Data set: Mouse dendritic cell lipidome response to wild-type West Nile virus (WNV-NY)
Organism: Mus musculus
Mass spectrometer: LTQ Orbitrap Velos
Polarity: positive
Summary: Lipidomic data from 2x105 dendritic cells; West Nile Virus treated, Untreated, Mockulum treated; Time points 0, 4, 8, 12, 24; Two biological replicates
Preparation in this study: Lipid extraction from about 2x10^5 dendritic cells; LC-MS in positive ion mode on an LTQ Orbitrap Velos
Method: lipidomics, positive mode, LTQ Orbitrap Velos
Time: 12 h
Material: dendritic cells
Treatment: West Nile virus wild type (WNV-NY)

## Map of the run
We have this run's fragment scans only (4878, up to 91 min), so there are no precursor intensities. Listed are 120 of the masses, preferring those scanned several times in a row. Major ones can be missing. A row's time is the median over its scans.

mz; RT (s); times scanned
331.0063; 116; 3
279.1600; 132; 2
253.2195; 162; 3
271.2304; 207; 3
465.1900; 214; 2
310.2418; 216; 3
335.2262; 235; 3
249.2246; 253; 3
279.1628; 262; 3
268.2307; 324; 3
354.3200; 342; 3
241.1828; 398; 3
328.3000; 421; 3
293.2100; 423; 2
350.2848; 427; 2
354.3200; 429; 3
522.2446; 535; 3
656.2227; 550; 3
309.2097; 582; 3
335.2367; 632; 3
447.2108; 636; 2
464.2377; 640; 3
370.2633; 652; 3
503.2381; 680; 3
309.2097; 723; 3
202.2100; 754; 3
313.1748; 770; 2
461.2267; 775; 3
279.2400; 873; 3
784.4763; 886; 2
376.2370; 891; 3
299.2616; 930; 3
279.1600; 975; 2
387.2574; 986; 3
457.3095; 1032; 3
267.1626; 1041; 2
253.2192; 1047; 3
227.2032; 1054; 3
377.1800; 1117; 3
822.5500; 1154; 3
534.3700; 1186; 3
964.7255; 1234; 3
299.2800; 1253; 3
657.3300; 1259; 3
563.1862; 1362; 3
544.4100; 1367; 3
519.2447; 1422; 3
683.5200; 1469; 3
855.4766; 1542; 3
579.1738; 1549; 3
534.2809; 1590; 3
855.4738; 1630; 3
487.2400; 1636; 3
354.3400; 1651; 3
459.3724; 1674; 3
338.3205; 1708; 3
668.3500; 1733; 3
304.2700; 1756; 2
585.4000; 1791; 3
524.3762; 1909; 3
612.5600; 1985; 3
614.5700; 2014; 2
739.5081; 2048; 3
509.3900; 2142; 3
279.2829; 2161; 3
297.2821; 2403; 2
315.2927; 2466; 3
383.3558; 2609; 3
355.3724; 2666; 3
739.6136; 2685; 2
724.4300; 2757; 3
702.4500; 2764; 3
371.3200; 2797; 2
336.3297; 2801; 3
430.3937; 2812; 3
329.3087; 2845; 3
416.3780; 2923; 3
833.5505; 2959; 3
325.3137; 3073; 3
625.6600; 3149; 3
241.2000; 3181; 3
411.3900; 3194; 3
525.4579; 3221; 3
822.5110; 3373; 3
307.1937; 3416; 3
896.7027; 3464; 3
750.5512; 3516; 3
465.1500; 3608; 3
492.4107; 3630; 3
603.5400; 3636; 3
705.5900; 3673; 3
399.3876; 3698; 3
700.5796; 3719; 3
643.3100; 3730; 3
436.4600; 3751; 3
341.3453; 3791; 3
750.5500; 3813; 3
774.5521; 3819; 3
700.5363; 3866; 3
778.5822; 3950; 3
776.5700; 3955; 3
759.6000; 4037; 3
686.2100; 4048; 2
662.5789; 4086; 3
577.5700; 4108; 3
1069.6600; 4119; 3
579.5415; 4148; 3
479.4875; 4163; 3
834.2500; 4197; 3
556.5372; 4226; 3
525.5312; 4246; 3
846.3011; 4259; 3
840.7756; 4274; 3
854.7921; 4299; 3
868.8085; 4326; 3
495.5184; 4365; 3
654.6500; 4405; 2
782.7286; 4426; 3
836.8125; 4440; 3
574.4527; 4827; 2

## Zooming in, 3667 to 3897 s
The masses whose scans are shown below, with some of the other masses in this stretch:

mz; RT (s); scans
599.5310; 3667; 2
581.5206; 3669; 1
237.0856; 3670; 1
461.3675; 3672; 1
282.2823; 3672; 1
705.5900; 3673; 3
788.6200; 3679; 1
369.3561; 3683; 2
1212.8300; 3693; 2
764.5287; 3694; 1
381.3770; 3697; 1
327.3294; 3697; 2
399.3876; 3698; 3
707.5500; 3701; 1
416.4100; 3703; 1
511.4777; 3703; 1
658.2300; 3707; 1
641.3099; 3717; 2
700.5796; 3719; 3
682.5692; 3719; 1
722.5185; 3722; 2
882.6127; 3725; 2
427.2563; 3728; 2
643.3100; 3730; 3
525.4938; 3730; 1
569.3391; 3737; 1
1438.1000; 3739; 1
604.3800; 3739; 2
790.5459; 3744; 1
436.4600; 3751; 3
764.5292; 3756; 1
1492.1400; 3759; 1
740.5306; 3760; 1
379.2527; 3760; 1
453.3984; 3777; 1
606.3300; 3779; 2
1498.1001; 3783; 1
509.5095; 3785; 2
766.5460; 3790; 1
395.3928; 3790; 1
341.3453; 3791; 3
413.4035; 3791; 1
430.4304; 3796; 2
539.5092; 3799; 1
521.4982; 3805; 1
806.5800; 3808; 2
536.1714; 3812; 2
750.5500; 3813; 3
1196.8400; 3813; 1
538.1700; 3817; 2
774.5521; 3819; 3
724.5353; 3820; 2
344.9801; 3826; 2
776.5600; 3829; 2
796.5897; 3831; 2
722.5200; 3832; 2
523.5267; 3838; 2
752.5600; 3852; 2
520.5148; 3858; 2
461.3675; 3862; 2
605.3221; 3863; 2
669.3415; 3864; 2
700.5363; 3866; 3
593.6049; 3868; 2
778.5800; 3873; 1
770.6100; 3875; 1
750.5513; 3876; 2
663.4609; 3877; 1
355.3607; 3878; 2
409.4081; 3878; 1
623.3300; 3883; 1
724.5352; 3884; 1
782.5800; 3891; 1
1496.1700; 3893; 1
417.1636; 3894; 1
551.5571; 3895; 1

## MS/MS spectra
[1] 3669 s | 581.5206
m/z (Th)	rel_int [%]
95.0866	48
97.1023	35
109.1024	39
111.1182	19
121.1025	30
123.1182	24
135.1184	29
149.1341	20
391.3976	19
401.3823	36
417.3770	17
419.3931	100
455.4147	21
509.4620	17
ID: Best ion formula, uncertain: C36H69O5+. Estimated probability 0.65.
Peak formulas, by exact mass: 509.4620 C32H61O4+ (loss of C4H8O) | 455.4147 C28H55O4+ | 419.3931 C28H51O2+ | 391.3976 C27H51O+ | 149.1341 C11H17+ | 135.1184 C10H15+ | 123.1182 C9H15+ | 121.1025 C9H13+ | 111.1182 C8H15+ | 109.1024 C8H13+ | 97.1023 C7H13+ | 95.0866 C7H11+

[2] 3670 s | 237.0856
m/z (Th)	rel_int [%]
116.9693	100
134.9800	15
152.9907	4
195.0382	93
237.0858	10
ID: Probably not a sample metabolite as such: calcium adduct ion, CaC8H21O3S+. Estimated probability 0.93.

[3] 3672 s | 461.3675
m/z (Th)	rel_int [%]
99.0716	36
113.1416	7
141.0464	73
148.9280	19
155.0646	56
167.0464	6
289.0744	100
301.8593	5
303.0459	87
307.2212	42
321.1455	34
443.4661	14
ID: Best ion formula, uncertain: C29H49O4+. A better scan would help confirm this. Much of the strong signal is not assigned to this ion.

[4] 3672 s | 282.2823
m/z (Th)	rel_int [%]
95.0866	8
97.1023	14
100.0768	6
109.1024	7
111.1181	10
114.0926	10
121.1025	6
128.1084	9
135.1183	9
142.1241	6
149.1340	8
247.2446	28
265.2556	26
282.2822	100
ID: Tentatively the lipid FA 18:1 amide (C18H35NO, [M+H]+). Estimated probability 0.53.
Peak formulas, by exact mass: 282.2822 C18H36NO+ precursor | 265.2556 C18H33O+ (loss of NH3) | 247.2446 C18H31+ (loss of H2O + NH3) | 149.1340 C11H17+ | 142.1241 C8H16NO+ | 135.1183 C10H15+ | 128.1084 C7H14NO+ | 121.1025 C9H13+ | 114.0926 C6H12NO+ | 111.1181 C8H15+ | 109.1024 C8H13+ | 100.0768 C5H10NO+ | 97.1023 C7H13+ | 95.0866 C7H11+

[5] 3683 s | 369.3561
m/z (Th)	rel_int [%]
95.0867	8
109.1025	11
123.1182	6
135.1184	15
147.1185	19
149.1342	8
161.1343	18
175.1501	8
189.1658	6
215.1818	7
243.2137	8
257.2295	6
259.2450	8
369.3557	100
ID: Ion C27H45+, likely [M+H-2H2O]+ of C27H48O2; structure open. Estimated probability 0.81.
Chance of each structure for C27H48O2 [M+H-2H2O]+: 5-beta-cholestan-3-beta,6-beta-diol, CC(C)CCCC(C)C1CCC2C3CC(O)C4CC(O)CCC4(C)C3CCC12C (0.13) | CC(C)CCCC(C)C1CCC2C3CCC4CC(O)CC(O)C4(C)C3CCC12C (0.06) | 5beta-cholestane-3alpha,7alpha-diol, CC(C)CCCC(C)C1CCC2C3C(O)CC4CC(O)CCC4(C)C3CCC12C (0.05) | 5alpha-Hydroxycholesterol, CC(C)CCCC(C)C1CCC2C3CCC4(O)CC(O)CCC4(C)C3CCC12C (0.05) | other (0.71)
Peak formulas, by exact mass: 369.3557 C27H45+ precursor | 259.2450 C19H31+ | 257.2295 C19H29+ | 243.2137 C18H27+ | 215.1818 C16H23+ | 189.1658 C14H21+ | 175.1501 C13H19+ | 161.1343 C12H17+ | 149.1342 C11H17+ | 147.1185 C11H15+ | 135.1184 C10H15+ | 123.1182 C9H15+ | 109.1025 C8H13+ | 95.0867 C7H11+

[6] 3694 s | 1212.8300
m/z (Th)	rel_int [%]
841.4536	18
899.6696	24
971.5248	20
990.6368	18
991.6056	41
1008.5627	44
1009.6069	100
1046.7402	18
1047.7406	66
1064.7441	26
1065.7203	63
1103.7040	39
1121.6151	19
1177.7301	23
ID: Best ion formula, uncertain: C61H109N11NaO12+. What was isolated is the M+2 isotope of that ion. Estimated probability 0.64.

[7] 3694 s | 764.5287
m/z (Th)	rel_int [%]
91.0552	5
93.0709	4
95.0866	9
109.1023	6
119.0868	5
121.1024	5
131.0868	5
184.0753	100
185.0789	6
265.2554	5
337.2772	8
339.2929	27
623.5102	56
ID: The ion is C43H75NO8P+. Estimated probability 0.99.
Peak formulas, by exact mass: 623.5102 C41H67O4+ | 339.2929 C21H39O3+ | 337.2772 C21H37O3+ | 265.2554 C18H33O+ | 184.0753 C5H15NO4P+ | 131.0868 C10H11+ | 121.1024 C9H13+ | 119.0868 C9H11+ | 109.1023 C8H13+ | 95.0866 C7H11+ | 93.0709 C7H9+ | 91.0552 C7H7+

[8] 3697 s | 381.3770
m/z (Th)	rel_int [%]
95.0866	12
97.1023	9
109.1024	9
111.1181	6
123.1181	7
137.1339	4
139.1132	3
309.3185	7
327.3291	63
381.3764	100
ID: The ion is C25H49O2+. Estimated probability 0.93.
Chance of each structure for C25H50O3 [M+H-H2O]+: 2-hydroxybutyl henicosanoate, CCCCCCCCCCCCCCCCCCCCC(=O)OCC(O)CC (0.09) | other (0.91)
Peak formulas, by exact mass: 381.3764 C25H49O2+ precursor | 327.3291 C21H43O2+ (loss of C4H6) | 309.3185 C21H41O+ (loss of C4H8O) | 139.1132 C9H15O+ | 137.1339 C10H17+ | 123.1181 C9H15+ | 111.1181 C8H15+ | 109.1024 C8H13+ | 97.1023 C7H13+ | 95.0866 C7H11+

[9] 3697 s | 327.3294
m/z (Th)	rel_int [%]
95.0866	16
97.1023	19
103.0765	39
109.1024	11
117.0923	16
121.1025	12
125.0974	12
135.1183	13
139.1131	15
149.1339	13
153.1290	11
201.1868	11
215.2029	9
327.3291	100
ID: The ion is C21H43O2+. Estimated probability 1.00.
Peak formulas, by exact mass: 327.3291 C21H43O2+ precursor | 215.2029 C13H27O2+ | 201.1868 C12H25O2+ | 153.1290 C10H17O+ | 149.1339 C11H17+ | 139.1131 C9H15O+ | 135.1183 C10H15+ | 125.0974 C8H13O+ | 121.1025 C9H13+ | 117.0923 C6H13O2+ | 109.1024 C8H13+ | 103.0765 C5H11O2+ | 97.1023 C7H13+ | 95.0866 C7H11+

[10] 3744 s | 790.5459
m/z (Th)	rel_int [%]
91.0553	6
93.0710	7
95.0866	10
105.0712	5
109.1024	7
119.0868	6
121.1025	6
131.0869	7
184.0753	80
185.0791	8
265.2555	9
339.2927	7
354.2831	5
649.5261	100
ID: The ion is C45H77NO8P+. Estimated probability 0.99.
Peak formulas, by exact mass: 649.5261 C43H69O4+ | 339.2927 C21H39O3+ | 265.2555 C18H33O+ | 184.0753 C5H15NO4P+ | 131.0869 C10H11+ | 121.1025 C9H13+ | 119.0868 C9H11+ | 109.1024 C8H13+ | 105.0712 C8H9+ | 95.0866 C7H11+ | 93.0710 C7H9+ | 91.0553 C7H7+

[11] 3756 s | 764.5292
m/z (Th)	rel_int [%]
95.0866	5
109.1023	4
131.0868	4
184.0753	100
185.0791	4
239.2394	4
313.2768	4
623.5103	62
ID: The ion is C43H75NO8P+. Estimated probability 0.95.
Peak formulas, by exact mass: 623.5103 C41H67O4+ | 313.2768 C19H37O3+ | 239.2394 C16H31O+ | 184.0753 C5H15NO4P+ | 131.0868 C10H11+ | 109.1023 C8H13+ | 95.0866 C7H11+

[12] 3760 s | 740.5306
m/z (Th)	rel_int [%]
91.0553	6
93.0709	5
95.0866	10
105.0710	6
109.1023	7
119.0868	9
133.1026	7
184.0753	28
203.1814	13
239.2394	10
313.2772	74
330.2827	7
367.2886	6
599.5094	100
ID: The ion is C41H75NO8P+. Estimated probability 1.00.
Peak formulas, by exact mass: 599.5094 C39H67O4+ | 367.2886 C22H39O4+ | 330.2827 C22H36NO+ | 313.2772 C19H37O3+ | 239.2394 C16H31O+ | 203.1814 C15H23+ | 184.0753 C5H15NO4P+ | 133.1026 C10H13+ | 119.0868 C9H11+ | 109.1023 C8H13+ | 105.0710 C8H9+ | 95.0866 C7H11+ | 93.0709 C7H9+ | 91.0553 C7H7+

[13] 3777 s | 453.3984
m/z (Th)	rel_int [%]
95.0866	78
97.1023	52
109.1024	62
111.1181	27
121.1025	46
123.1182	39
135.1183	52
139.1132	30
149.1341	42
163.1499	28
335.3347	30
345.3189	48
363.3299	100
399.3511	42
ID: The ion is C28H53O4+. Estimated probability 0.90.
Peak formulas, by exact mass: 399.3511 C24H47O4+ (loss of C4H6) | 363.3299 C24H43O2+ (loss of C4H10O2) | 335.3347 C23H43O+ | 163.1499 C12H19+ | 149.1341 C11H17+ | 139.1132 C9H15O+ | 135.1183 C10H15+ | 123.1182 C9H15+ | 121.1025 C9H13+ | 111.1181 C8H15+ | 109.1024 C8H13+ | 97.1023 C7H13+ | 95.0866 C7H11+

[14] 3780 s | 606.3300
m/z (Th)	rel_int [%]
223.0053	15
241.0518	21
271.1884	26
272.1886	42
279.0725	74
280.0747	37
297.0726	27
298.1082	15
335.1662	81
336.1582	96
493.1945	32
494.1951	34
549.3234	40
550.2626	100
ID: Best ion formula, uncertain: C33H51O6P2+. What was isolated is the M+1 isotope of that ion.

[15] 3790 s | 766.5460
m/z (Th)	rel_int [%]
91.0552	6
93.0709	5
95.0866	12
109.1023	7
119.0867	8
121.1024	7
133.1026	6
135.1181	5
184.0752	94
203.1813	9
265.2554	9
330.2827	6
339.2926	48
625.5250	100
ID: The ion is C43H77NO8P+. Estimated probability 1.00.
Peak formulas, by exact mass: 625.5250 C41H69O4+ | 339.2926 C21H39O3+ | 330.2827 C22H36NO+ | 265.2554 C18H33O+ | 203.1813 C15H23+ | 184.0752 C5H15NO4P+ | 135.1181 C10H15+ | 133.1026 C10H13+ | 121.1024 C9H13+ | 119.0867 C9H11+ | 109.1023 C8H13+ | 95.0866 C7H11+ | 93.0709 C7H9+ | 91.0552 C7H7+

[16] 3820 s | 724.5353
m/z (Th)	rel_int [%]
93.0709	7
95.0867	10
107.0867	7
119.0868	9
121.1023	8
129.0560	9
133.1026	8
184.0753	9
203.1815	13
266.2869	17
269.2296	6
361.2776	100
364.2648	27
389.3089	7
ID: The ion is C41H75NO7P+. Estimated probability 1.00.
Peak formulas, by exact mass: 389.3089 C25H41O3+ | 361.2776 C23H37O3+ | 269.2296 C20H29+ | 266.2869 C18H36N+ | 203.1815 C15H23+ | 184.0753 C5H15NO4P+ | 133.1026 C10H13+ | 129.0560 C6H9O3+ | 121.1023 C9H13+ | 119.0868 C9H11+ | 107.0867 C8H11+ | 95.0867 C7H11+ | 93.0709 C7H9+

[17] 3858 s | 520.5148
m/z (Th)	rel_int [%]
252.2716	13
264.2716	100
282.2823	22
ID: The fragments point to ceramide: Cer 18:1;O2/16:0, C34H67NO3, [M+H-H2O]+. Double-bond positions are not determined.
Peak formulas, by exact mass: 282.2823 C18H36NO+ | 264.2716 C18H34N+ | 252.2716 C17H34N+

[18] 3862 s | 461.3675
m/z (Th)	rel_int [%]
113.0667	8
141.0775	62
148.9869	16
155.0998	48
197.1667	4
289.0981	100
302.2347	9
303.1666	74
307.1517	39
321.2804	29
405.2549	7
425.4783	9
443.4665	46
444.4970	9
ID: The ion is C29H49O4+. A better scan would help confirm this. Much of the strong signal is not assigned to this ion.

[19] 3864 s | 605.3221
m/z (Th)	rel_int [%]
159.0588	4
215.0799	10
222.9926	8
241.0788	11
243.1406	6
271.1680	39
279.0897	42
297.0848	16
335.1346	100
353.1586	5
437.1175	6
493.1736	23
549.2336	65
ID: The ion is C33H51O6P2+. A better scan would help confirm this.

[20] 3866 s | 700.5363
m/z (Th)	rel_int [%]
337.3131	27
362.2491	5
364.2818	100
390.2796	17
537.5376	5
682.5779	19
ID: The ion is C39H75NO7P+. A better scan would help confirm this. Estimated probability 0.97.
Peak formulas, by exact mass: 390.2796 C20H41NO4P+ | 337.3131 C22H41O2+

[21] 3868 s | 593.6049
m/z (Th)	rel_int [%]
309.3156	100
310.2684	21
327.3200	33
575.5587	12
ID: Likely CCCCCCCCCCCCCCCCCC(=O)NCCNC(=O)CCCCCCCCCCCCCCCCC or a close isomer (C38H76N2O2, [M+H]+). Estimated probability 0.71. Likely class: Fatty Acyls. A better scan would help confirm this.
Peak formulas, by exact mass: 309.3156 C21H41O+

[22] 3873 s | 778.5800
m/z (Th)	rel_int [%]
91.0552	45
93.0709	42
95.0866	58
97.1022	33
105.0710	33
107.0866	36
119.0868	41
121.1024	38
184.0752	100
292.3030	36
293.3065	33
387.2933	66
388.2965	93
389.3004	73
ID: Level 4: C45H81NO7P+.
Peak formulas, by exact mass: 387.2933 C25H39O3+ | 292.3030 C20H38N+ | 184.0752 C5H15NO4P+ | 121.1024 C9H13+ | 119.0868 C9H11+ | 107.0866 C8H11+ | 105.0710 C8H9+ | 97.1022 C7H13+ | 95.0866 C7H11+ | 93.0709 C7H9+ | 91.0552 C7H7+

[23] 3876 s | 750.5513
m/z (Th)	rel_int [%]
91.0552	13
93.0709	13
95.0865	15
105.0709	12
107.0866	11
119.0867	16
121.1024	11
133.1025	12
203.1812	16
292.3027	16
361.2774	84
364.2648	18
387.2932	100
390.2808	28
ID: The ion is C43H77NO7P+. Estimated probability 1.00. Likely class: Glycerophospholipids.
Peak formulas, by exact mass: 387.2932 C25H39O3+ | 361.2774 C23H37O3+ | 292.3027 C20H38N+ | 203.1812 C15H23+ | 133.1025 C10H13+ | 121.1024 C9H13+ | 119.0867 C9H11+ | 107.0866 C8H11+ | 105.0709 C8H9+ | 95.0865 C7H11+ | 93.0709 C7H9+ | 91.0552 C7H7+

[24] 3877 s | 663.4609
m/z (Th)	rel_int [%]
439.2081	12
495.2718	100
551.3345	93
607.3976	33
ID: [M+H]+ of C42H63O4P, probably Tris(2,4-di-tert-butylphenyl)phosphate, CC(C)(C)c1ccc(OP(=O)(Oc2ccc(C(C)(C)C)cc2C(C)(C)C)Oc2ccc(C(C)(C)C)cc2C(C)(C)C)c(C(C)(C)C)c1. Estimated probability 0.80.
Chance of each structure for C42H63O4P [M+H]+: Tris(2,4-di-tert-butylphenyl)phosphate, CC(C)(C)c1ccc(OP(=O)(Oc2ccc(C(C)(C)C)cc2C(C)(C)C)Oc2ccc(C(C)(C)C)cc2C(C)(C)C)c(C(C)(C)C)c1 (0.80) | tris(3,5-ditert-butylphenyl) phosphate, CC(C)(C)c1cc(OP(=O)(Oc2cc(C(C)(C)C)cc(C(C)(C)C)c2)Oc2cc(C(C)(C)C)cc(C(C)(C)C)c2)cc(C(C)(C)C)c1 (0.04) | other (0.16)
Peak formulas, by exact mass: 607.3976 C38H56O4P+ (loss of C4H8) | 551.3345 C34H48O4P+ | 495.2718 C30H40O4P+ | 439.2081 C26H32O4P+

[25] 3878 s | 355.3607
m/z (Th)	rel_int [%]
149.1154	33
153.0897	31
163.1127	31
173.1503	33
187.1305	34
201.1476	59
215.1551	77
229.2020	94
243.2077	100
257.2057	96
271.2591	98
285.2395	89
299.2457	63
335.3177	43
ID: The ion is C23H47O2+. A better scan would help confirm this. Much of the strong signal is not assigned to this ion.

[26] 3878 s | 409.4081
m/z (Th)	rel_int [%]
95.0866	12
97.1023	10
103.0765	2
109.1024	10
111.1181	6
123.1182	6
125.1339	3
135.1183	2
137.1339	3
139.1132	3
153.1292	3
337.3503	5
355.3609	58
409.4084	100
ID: Formula candidates: C27H53O2+ 0.53. The first would be C27H52O2 as [M+H]+. Under C27H53O2+: fragments: 355.3609 C23H47O2+, 337.3503 C23H45O+, 153.1292 C10H17O+, 139.1132 C9H15O+, 137.1339 C10H17+, 135.1183 C10H15+, 125.1339 C9H17+, 123.1182 C9H15+, 111.1181 C8H15+, 109.1024 C8H13+, 103.0765 C5H11O2+, 97.1023 C7H13+, 95.0866 C7H11+. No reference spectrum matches.

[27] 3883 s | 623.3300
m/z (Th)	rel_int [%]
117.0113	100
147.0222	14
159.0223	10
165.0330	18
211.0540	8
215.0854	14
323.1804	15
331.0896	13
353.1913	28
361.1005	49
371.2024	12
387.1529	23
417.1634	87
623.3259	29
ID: Formula candidates: C33H53O7P2+ 0.19. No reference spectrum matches.

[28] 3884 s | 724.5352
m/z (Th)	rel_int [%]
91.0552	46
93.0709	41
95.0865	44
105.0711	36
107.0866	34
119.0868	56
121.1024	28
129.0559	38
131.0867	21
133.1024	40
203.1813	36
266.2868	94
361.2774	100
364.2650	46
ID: The ion is C41H75NO7P+. Estimated probability 1.00.
Peak formulas, by exact mass: 361.2774 C23H37O3+ | 266.2868 C18H36N+ | 203.1813 C15H23+ | 133.1024 C10H13+ | 131.0867 C10H11+ | 129.0559 C6H9O3+ | 121.1024 C9H13+ | 119.0868 C9H11+ | 107.0866 C8H11+ | 105.0711 C8H9+ | 95.0865 C7H11+ | 93.0709 C7H9+ | 91.0552 C7H7+

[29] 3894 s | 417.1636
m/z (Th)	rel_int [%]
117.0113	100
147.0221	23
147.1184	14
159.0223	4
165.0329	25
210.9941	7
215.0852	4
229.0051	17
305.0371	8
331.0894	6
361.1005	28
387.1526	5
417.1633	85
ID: Tentatively CC(C)(C)c1ccc(OP2OCC3(COP(O)OC3)CO2)c(C(C)(C)C)c1 or a related isomer (C19H30O6P2, [M+H]+). Estimated probability 0.52.
Chance of each structure for C19H30O6P2 [M+H]+: CC(C)(C)c1ccc(OP2OCC3(COP(O)OC3)CO2)c(C(C)(C)C)c1 (0.35) | CC(C)(C)c1cccc(C(C)(C)C)c1OP1OCC2(COP(O)OC2)CO1 (in silico) (0.03) | other (0.62)
Peak formulas, by exact mass: 417.1633 C19H31O6P2+ precursor | 387.1526 C18H29O5P2+ (loss of CH2O) | 361.1005 C15H23O6P2+ (loss of C4H8) | 331.0894 C14H21O5P2+ (loss of C5H10O) | 305.0371 C11H15O6P2+ | 215.0852 C10H16O3P+ | 210.9941 C5H9O5P2+ | 159.0223 C6H8O3P+ | 147.1184 C11H15+ | 147.0221 C5H8O3P+

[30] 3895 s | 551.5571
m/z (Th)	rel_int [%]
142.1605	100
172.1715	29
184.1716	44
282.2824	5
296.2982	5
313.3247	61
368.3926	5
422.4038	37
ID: Ion C35H71N2O2+, likely [M+H]+ of C35H70N2O2; structure open. Estimated probability 0.99.
Peak formulas, by exact mass: 422.4038 C27H52NO2+ | 368.3926 C24H50NO+ | 313.3247 C19H41N2O+ | 296.2982 C19H38NO+ | 282.2824 C18H36NO+ | 184.1716 C11H22NO+ | 172.1715 C10H22NO+ | 142.1605 C9H20N+

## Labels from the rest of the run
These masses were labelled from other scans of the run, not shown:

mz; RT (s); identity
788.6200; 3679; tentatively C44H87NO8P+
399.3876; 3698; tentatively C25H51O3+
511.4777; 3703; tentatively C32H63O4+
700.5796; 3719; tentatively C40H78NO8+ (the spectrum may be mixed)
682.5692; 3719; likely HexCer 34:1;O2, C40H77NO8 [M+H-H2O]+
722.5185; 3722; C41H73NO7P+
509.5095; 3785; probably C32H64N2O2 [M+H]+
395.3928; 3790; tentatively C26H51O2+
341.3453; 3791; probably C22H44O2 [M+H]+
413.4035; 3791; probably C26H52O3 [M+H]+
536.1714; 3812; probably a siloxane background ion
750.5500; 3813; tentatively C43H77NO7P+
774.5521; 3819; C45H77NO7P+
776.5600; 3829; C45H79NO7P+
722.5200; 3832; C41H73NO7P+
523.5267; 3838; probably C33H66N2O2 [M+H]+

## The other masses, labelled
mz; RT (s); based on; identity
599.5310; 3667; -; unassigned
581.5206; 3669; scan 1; tentatively C36H69O5+
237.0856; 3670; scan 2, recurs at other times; probably a calcium adduct ion (perhaps background, or a peak's tail)
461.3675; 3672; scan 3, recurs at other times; tentatively C29H49O4+ (the spectrum may be mixed) (perhaps background, or a peak's tail)
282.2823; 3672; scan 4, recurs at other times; tentatively FA 18:1 amide, C18H35NO [M+H]+, usually a lab contaminant (perhaps background, or a peak's tail)
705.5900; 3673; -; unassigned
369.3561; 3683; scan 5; probably C27H48O2 [M+H-2H2O]+
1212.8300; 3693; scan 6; perhaps an isotope peak of C61H109N11NaO12+
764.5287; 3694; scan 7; C43H75NO8P+
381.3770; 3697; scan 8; C25H49O2+
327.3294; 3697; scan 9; C21H43O2+
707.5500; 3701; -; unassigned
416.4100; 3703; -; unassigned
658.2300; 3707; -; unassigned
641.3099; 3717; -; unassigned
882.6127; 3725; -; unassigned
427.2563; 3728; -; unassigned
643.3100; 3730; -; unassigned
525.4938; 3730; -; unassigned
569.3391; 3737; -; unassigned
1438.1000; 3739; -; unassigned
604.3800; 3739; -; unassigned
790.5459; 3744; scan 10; C45H77NO8P+
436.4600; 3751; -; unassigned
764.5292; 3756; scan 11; C43H75NO8P+
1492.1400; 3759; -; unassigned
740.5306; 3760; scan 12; C41H75NO8P+
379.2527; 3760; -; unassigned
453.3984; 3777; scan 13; C28H53O4+
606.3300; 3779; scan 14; perhaps an isotope peak of C33H51O6P2+
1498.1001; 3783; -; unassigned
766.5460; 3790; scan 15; C43H77NO8P+
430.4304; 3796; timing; probably [M+NH4]+ of the molecule that gives 413.4035 (C26H52O3)
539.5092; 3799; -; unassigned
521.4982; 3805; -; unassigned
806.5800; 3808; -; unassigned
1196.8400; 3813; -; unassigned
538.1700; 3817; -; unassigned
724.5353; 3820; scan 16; C41H75NO7P+
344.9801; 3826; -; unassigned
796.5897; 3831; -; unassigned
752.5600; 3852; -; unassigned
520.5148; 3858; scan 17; Cer 18:1;O2/16:0, C34H67NO3 [M+H-H2O]+
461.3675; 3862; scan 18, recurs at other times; probably C29H49O4+ (the spectrum may be mixed) (perhaps background, or a peak's tail)
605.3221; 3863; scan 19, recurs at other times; probably C33H51O6P2+ (perhaps background, or a peak's tail)
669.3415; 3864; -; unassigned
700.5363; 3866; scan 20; probably C39H75NO7P+
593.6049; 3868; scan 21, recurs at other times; likely CCCCCCCCCCCCCCCCCC(=O)NCCNC(=O)CCCCCCCCCCCCCCCCC or an isomer, C38H76N2O2 [M+H]+, usually a lab contaminant (perhaps background, or a peak's tail)
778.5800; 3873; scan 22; C45H81NO7P+
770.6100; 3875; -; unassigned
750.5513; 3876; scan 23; C43H77NO7P+
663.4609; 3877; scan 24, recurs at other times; likely Tris(2,4-di-tert-butylphenyl)phosphate, C42H63O4P [M+H]+, usually a lab contaminant (perhaps background, or a peak's tail)
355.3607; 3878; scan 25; probably C23H47O2+ (the spectrum may be mixed)
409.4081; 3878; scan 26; unassigned
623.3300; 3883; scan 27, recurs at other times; unassigned (perhaps background, or a peak's tail)
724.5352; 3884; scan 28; C41H75NO7P+
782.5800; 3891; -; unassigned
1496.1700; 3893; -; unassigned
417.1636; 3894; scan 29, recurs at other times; tentatively CC(C)(C)c1ccc(OP2OCC3(COP(O)OC3)CO2)c(C(C)(C)C)c1 or an isomer, C19H30O6P2 [M+H]+, usually a lab contaminant (perhaps background, or a peak's tail)
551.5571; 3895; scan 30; probably C35H70N2O2 [M+H]+

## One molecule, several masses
- At 3791 s, 2 masses probably come from one molecule, C26H52O3: 413.4035 [M+H]+ and 430.4304 [M+NH4]+.